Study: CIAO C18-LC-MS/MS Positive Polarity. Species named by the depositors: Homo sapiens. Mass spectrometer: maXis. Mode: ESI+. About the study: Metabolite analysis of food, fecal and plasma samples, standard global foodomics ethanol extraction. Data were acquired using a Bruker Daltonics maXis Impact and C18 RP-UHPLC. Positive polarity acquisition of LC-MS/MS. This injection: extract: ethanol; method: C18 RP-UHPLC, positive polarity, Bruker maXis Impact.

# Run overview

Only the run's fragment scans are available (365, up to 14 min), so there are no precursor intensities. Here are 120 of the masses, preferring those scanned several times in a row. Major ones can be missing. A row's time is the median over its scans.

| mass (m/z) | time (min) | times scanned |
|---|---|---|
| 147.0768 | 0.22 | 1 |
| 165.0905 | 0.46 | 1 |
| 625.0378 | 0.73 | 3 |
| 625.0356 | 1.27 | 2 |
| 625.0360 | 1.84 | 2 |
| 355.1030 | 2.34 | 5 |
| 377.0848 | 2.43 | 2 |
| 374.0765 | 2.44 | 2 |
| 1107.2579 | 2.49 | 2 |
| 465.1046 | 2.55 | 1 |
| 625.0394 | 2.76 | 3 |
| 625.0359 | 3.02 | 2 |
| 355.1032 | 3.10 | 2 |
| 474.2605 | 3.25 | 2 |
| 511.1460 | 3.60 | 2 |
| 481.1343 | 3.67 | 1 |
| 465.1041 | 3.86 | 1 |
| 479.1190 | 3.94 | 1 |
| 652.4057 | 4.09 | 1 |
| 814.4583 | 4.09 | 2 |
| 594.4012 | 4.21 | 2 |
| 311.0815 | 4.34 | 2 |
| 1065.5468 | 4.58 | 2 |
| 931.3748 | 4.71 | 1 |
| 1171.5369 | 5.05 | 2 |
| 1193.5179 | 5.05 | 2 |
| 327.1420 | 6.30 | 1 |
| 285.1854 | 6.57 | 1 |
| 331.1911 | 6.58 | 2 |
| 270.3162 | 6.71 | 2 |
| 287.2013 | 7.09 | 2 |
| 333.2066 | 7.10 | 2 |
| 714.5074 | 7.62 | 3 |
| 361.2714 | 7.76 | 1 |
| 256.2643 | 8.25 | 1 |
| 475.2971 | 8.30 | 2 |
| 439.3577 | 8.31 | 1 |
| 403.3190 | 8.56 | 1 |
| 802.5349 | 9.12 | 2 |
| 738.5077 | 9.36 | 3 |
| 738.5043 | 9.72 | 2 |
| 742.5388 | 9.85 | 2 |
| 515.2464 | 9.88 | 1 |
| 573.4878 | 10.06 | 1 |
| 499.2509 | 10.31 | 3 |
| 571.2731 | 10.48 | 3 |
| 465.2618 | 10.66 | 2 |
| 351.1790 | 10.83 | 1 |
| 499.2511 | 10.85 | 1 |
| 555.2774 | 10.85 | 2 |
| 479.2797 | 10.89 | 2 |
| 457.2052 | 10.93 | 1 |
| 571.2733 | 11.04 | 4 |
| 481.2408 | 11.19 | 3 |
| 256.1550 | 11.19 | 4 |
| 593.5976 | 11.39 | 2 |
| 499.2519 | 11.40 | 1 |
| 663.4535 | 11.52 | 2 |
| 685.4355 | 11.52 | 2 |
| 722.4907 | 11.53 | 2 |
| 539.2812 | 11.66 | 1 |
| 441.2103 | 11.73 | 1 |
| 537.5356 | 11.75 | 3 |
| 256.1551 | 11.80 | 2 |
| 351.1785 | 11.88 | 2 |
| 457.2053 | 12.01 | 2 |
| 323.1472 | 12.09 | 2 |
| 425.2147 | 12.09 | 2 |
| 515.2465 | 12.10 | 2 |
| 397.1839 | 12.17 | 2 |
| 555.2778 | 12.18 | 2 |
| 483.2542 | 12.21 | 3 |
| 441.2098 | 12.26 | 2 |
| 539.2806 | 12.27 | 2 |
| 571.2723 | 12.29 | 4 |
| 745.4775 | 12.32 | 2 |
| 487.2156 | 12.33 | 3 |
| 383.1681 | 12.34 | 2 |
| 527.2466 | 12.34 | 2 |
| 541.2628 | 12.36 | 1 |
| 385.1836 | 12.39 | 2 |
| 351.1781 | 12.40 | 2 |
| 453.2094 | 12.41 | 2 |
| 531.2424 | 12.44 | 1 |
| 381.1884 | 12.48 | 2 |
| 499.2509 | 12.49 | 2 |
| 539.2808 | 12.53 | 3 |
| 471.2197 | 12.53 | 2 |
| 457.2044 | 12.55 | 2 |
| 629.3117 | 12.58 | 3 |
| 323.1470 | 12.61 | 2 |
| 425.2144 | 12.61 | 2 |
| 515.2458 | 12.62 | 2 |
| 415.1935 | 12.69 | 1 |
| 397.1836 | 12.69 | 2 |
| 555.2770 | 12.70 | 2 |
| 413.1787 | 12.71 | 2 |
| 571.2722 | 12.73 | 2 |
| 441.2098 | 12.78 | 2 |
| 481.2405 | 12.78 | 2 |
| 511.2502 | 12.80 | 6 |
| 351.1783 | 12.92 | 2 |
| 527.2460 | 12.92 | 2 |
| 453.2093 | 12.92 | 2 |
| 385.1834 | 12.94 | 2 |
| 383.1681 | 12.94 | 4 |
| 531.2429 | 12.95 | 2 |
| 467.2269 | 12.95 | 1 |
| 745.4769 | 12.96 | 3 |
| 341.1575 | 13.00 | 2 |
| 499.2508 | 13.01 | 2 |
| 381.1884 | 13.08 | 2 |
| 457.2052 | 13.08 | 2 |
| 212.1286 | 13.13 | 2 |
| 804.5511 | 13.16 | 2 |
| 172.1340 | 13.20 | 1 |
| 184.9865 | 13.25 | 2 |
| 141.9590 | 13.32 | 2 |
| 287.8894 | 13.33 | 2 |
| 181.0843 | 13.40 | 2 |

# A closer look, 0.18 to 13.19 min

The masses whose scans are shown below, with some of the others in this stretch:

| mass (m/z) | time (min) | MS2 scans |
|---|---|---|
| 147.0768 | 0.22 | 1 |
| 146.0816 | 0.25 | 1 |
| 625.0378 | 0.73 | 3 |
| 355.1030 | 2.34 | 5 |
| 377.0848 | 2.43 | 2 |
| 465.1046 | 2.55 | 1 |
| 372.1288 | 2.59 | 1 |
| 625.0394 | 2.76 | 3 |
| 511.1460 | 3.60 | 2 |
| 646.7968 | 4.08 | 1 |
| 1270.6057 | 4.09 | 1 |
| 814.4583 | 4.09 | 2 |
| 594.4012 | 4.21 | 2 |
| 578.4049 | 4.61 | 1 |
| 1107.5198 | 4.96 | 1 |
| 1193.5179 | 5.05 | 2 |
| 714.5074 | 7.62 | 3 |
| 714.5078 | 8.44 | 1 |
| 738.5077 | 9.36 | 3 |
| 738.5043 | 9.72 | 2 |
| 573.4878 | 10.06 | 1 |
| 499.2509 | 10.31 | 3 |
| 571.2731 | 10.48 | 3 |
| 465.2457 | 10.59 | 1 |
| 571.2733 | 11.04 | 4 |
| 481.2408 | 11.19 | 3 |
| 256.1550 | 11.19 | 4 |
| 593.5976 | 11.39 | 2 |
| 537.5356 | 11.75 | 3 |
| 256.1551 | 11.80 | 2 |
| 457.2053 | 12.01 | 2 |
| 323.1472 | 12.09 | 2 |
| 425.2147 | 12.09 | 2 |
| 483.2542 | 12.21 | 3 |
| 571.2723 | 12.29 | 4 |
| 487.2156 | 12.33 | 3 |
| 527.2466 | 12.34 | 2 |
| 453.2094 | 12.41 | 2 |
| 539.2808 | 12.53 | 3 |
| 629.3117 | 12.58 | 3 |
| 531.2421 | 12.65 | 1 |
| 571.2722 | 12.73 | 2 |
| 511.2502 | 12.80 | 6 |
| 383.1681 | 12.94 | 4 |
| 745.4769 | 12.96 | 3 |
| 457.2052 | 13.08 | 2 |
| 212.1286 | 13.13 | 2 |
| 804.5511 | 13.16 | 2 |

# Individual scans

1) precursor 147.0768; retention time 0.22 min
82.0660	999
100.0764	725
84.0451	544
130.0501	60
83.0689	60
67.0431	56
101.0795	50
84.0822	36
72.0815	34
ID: The ion is C5H11N2O3+.

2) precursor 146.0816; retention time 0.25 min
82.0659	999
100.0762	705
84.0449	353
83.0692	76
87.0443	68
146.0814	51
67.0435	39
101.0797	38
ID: Likely formula C6H11NO3 ([M+H]+, ion C6H12NO3+). Likely class: Carboxylic acids and derivatives.
Fragment ions:
- m/z 82.0659 C5H8N+
- m/z 84.0449 C4H6NO+
- m/z 87.0443 C4H7O2+
- m/z 100.0762 C5H10NO+
- m/z 146.0814 C6H12NO3+ (precursor)
Candidates for C6H11NO3 [M+H]+, with the chance of each:
- CN1CC(O)CC1C(=O)O 30%
- O=C(O)C1CCC(O)CN1 9%
- not listed 61%

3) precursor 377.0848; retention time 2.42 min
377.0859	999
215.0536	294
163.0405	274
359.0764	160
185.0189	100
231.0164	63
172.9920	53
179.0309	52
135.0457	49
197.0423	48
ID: C16H18O9, seen as [M+Na]+. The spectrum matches Chlorogenic Acid, C1C(OC(=O)C=Cc2ccc(O)c(O)c2)C(O)C(O)CC1(O)C(=O)O (MSI level 2). Regioisomers cannot be ruled out by MS2. Compound class: Organic oxygen compounds > Organooxygen compounds.
Fragment ions:
- m/z 163.0405 C9H7O3+ caffeoyl acylium
- m/z 197.0423 C7H10NaO5+
- m/z 215.0536 C7H12NaO6+
- m/z 359.0764 C16H16NaO8+
- m/z 377.0859 C16H18NaO9+ (precursor)

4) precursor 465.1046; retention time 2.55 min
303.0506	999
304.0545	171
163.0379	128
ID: The ion is C21H21O12+. Likely class: Flavonoids.
Fragment ions:
- m/z 303.0506 C15H11O7+

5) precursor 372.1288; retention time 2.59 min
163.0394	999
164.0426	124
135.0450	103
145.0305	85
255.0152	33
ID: Likely formula C16H18O9 ([M+NH4]+, ion C16H22NO9+). Likely class: Cinnamic acids and derivatives.
Fragment ions:
- m/z 135.0450 C8H7O2+
- m/z 163.0394 C9H7O3+
Candidates for C16H18O9 [M+NH4]+, with the chance of each:
- Chlorogenic Acid, O=C(C=Cc1ccc(O)c(O)c1)OC1CC(O)(C(=O)O)CC(O)C1O 10%
- not listed 90%

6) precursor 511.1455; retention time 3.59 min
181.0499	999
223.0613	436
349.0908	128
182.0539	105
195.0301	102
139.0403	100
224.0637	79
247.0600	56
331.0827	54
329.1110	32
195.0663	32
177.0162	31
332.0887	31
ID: Likely formula C23H26O13 ([M+H]+, ion C23H27O13+).
Fragment ions:
- m/z 139.0403 C7H7O3+
- m/z 181.0499 C9H9O4+
- m/z 195.0301 C9H7O5+
- m/z 223.0613 C11H11O5+
- m/z 247.0600 C13H11O5+
- m/z 331.0827 C17H15O7+
- m/z 349.0908 C17H17O8+
Candidates for C23H26O13 [M+H]+, with the chance of each:
- COc1cc(C(=O)C(=Cc2c(O)cc(O)cc2O)OC2OC(CO)C(O)C(O)C2O)cc(OC)c1O 10%
- not listed 90%

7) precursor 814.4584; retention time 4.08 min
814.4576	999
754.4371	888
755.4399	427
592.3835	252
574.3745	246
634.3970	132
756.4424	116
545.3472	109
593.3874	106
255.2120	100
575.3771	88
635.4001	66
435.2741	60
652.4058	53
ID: Mass differences fit C2H4O2 to 754.4371, C6H12O6 to 634.3970. No confident formula. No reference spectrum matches.

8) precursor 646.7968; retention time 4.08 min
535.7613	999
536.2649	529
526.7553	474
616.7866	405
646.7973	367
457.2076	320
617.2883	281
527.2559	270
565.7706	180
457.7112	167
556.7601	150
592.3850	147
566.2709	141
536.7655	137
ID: Mass differences fit CH2O to 616.7866. No confident formula. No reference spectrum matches.

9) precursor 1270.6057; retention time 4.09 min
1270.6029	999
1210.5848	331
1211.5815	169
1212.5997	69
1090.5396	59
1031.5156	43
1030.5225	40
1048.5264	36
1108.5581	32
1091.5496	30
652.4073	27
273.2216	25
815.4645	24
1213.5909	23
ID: Likely formula C58H95NO29 ([M+H]+, ion C58H96NO29+). Likely class: Steroids and steroid derivatives.
Fragment ions:
- m/z 273.2216 C19H29O+
- m/z 1030.5225 C50H80NO21+
- m/z 1048.5264 C46H82NO25+
- m/z 1108.5581 C52H86NO24+
- m/z 1210.5848 C56H92NO27+
- m/z 1212.5997 C56H94NO27+
- m/z 1213.5909 C56H93O28+
- m/z 1270.6029 C58H96NO29+ (precursor)
Candidates for C58H95NO29 [M+H]+, with the chance of each:
- Esculeoside A, CC(=O)OC1CC(COC2OC(CO)C(O)C(O)C2O)CNC12OC1CC3C4CCC5CC(OC6OC(CO)C(OC7OC(CO)C(O)C(OC8OCC(O)C(O)C8O)C7OC7OC(CO)C(O)C(O)C7O)C(O)C6O)CCC5(C)C4CCC3(C)C1C2C 47%
- CC(=O)OC1C(OC2OC(CO)C(O)C(O)C2O)C(C)CNC12OC1CC3C4CCC5CC(OC6OC(CO)C(OC7OC(CO)C(O)C(OC8OCC(O)C(O)C8O)C7OC7OC(CO)C(O)C(O)C7O)C(O)C6O)CCC5(C)C4CCC3(C)C1C2C 9%
- CC(=O)OC1CC(COC2OC(CO)C(O)C(O)C2O)CNC12OC1CC3C4CCC5CC(OC6OC(CO)C(OC7OC(CO)C(OC8OCC(O)C(O)C8O)C(O)C7OC7OC(CO)C(O)C(O)C7O)C(O)C6O)CCC5(C)C4CCC3(C)C1C2C 9%
- CC(=O)OC1CC(COC2OC(CO)C(O)C(O)C2O)CNC12OC1CC3C4CCC5CC(OC6OC(CO)C(OC7OC(CO)C(O)C(O)C7OC7OC(CO)C(O)C(OC8OCC(O)C(O)C8O)C7O)C(O)C6O)CCC5(C)C4CCC3(C)C1C2C 6%
- not listed 29%

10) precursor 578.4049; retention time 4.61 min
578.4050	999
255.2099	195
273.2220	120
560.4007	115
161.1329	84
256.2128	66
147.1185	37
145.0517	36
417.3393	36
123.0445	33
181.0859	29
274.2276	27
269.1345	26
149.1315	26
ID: The ion is C33H56NO7+. A better scan would help confirm this.

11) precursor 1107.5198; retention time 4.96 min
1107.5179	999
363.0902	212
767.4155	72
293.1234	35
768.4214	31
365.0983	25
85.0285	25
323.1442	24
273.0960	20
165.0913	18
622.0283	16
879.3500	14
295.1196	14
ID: Likely Capsianoside ii, C=CC(C)(CCC=C(C)CCC=C(C)CCC=C(C)COC1OC(C)C(O)C(OC2OC(COC3OC(C)C(O)C(O)C3O)C(O)C(O)C2O)C1O)OC1OC(CO)C(O)C(O)C1OC1OC(CO)C(O)C(O)C1O or a close isomer (C50H84O25, [M+Na]+). Likely class: Prenol lipids. This ion alone may not settle the call.
Fragment ions:
- m/z 85.0285 C4H5O2+
- m/z 165.0913 C10H13O2+
- m/z 273.0960 C10H18NaO7+
- m/z 295.1196 C15H19O6+
- m/z 323.1442 C24H19O+
- m/z 363.0902 C12H20NaO11+
- m/z 1107.5179 C50H84NaO25+ (precursor)

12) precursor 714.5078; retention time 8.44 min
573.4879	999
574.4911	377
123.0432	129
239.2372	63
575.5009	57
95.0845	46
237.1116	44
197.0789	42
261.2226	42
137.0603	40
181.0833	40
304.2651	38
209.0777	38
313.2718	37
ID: Lipid: PE 34:3 (C39H72NO8P, [M+H]+). Only the total of carbons and double bonds is known.
Fragment ions:
- m/z 239.2372 C16H31O+
- m/z 261.2226 C18H29O+
- m/z 573.4879 C37H65O4+

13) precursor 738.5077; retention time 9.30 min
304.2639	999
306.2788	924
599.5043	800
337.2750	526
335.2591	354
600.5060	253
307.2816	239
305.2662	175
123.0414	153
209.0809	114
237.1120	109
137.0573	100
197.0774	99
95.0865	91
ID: Likely formula C41H72NO8P ([M+H]+, ion C41H73NO8P+). Likely class: Glycerophospholipids.
Fragment ions:
- m/z 95.0865 C7H11+
- m/z 304.2639 C20H34NO+
- m/z 306.2788 C20H36NO+
- m/z 335.2591 C21H35O3+
- m/z 337.2750 C21H37O3+
- m/z 599.5043 C39H67O4+

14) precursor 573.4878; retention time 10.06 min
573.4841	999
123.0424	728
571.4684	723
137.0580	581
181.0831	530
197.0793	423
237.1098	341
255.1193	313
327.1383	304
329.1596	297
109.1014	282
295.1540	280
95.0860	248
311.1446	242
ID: Fragments with one fitting formula: 109.1014 C8H13+, 95.0860 C7H11+. No confident formula. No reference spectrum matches.

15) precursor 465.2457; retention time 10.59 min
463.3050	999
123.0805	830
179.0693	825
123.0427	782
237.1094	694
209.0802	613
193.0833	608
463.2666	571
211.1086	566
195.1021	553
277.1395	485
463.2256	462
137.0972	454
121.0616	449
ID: Fragments with one fitting formula: 137.0972 C9H13O+. No confident formula. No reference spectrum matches.

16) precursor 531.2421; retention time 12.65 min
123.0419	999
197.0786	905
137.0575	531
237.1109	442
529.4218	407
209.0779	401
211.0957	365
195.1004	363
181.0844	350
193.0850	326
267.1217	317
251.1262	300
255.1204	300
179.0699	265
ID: Tentative formulas, best first: C23H40NaO12+ 0.08. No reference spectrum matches.

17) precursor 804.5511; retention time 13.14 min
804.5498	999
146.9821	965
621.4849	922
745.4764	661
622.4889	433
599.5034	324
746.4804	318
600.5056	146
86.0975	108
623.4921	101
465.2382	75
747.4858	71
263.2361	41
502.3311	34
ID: A weak lead: PC 36:4, C44H80NO8P, [M+Na]+.
Fragment ions:
- m/z 86.0975 C5H12N+
- m/z 146.9821 C2H5NaO4P+
- m/z 465.2382 C23H39NaO6P+
- m/z 745.4764 C41H71NaO8P+
- m/z 804.5498 C44H80NNaO8P+ (precursor)

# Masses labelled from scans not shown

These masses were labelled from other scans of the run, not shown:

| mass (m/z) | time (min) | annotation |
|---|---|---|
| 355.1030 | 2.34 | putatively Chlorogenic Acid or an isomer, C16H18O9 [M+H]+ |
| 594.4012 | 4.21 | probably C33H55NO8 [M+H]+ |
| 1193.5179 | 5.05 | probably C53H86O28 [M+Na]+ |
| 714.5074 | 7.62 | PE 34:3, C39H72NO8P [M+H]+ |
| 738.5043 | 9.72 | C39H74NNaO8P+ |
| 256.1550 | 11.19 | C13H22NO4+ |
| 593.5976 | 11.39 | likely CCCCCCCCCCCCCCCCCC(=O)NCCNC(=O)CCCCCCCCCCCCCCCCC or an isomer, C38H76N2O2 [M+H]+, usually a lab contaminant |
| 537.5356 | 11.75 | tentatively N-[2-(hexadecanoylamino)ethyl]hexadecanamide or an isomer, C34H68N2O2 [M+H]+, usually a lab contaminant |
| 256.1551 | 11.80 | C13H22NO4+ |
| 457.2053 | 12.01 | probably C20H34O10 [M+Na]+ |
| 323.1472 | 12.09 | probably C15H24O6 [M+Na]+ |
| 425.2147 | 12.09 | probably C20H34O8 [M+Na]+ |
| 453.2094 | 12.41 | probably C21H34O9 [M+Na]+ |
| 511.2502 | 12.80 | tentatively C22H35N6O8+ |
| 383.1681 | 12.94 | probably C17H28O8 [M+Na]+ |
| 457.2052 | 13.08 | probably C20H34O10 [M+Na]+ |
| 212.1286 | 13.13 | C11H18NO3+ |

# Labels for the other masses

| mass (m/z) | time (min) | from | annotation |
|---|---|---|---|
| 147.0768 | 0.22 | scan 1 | probably C5H11N2O3+ |
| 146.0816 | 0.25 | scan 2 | probably C6H11NO3 [M+H]+ |
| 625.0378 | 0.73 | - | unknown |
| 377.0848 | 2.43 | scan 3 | putatively Chlorogenic Acid, C16H18O9 [M+Na]+ |
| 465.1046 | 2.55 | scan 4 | C21H21O12+ |
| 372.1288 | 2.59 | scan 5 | probably C16H18O9 [M+NH4]+ |
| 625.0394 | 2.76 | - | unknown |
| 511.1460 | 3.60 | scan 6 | probably C23H26O13 [M+H]+ |
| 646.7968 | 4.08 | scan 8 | unknown |
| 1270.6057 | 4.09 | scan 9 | probably C58H95NO29 [M+H]+ |
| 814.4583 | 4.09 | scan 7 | unknown |
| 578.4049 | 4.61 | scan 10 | probably C33H56NO7+ |
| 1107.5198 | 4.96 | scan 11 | likely Capsianoside ii or an isomer, C50H84O25 [M+Na]+ |
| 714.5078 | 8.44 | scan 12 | PE 34:3, C39H72NO8P [M+H]+ |
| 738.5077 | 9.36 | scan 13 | probably C41H72NO8P [M+H]+ |
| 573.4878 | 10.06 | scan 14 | unknown |
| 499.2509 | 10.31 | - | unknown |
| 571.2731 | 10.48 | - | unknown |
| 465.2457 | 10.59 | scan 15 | unknown |
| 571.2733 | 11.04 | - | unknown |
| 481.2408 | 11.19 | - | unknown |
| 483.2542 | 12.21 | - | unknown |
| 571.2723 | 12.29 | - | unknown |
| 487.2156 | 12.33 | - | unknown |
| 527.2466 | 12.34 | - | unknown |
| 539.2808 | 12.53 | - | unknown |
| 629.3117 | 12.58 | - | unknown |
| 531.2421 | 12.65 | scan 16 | unknown |
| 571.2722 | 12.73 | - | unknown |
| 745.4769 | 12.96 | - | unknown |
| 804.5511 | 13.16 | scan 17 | tentatively PC 36:4, C44H80NO8P [M+Na]+ |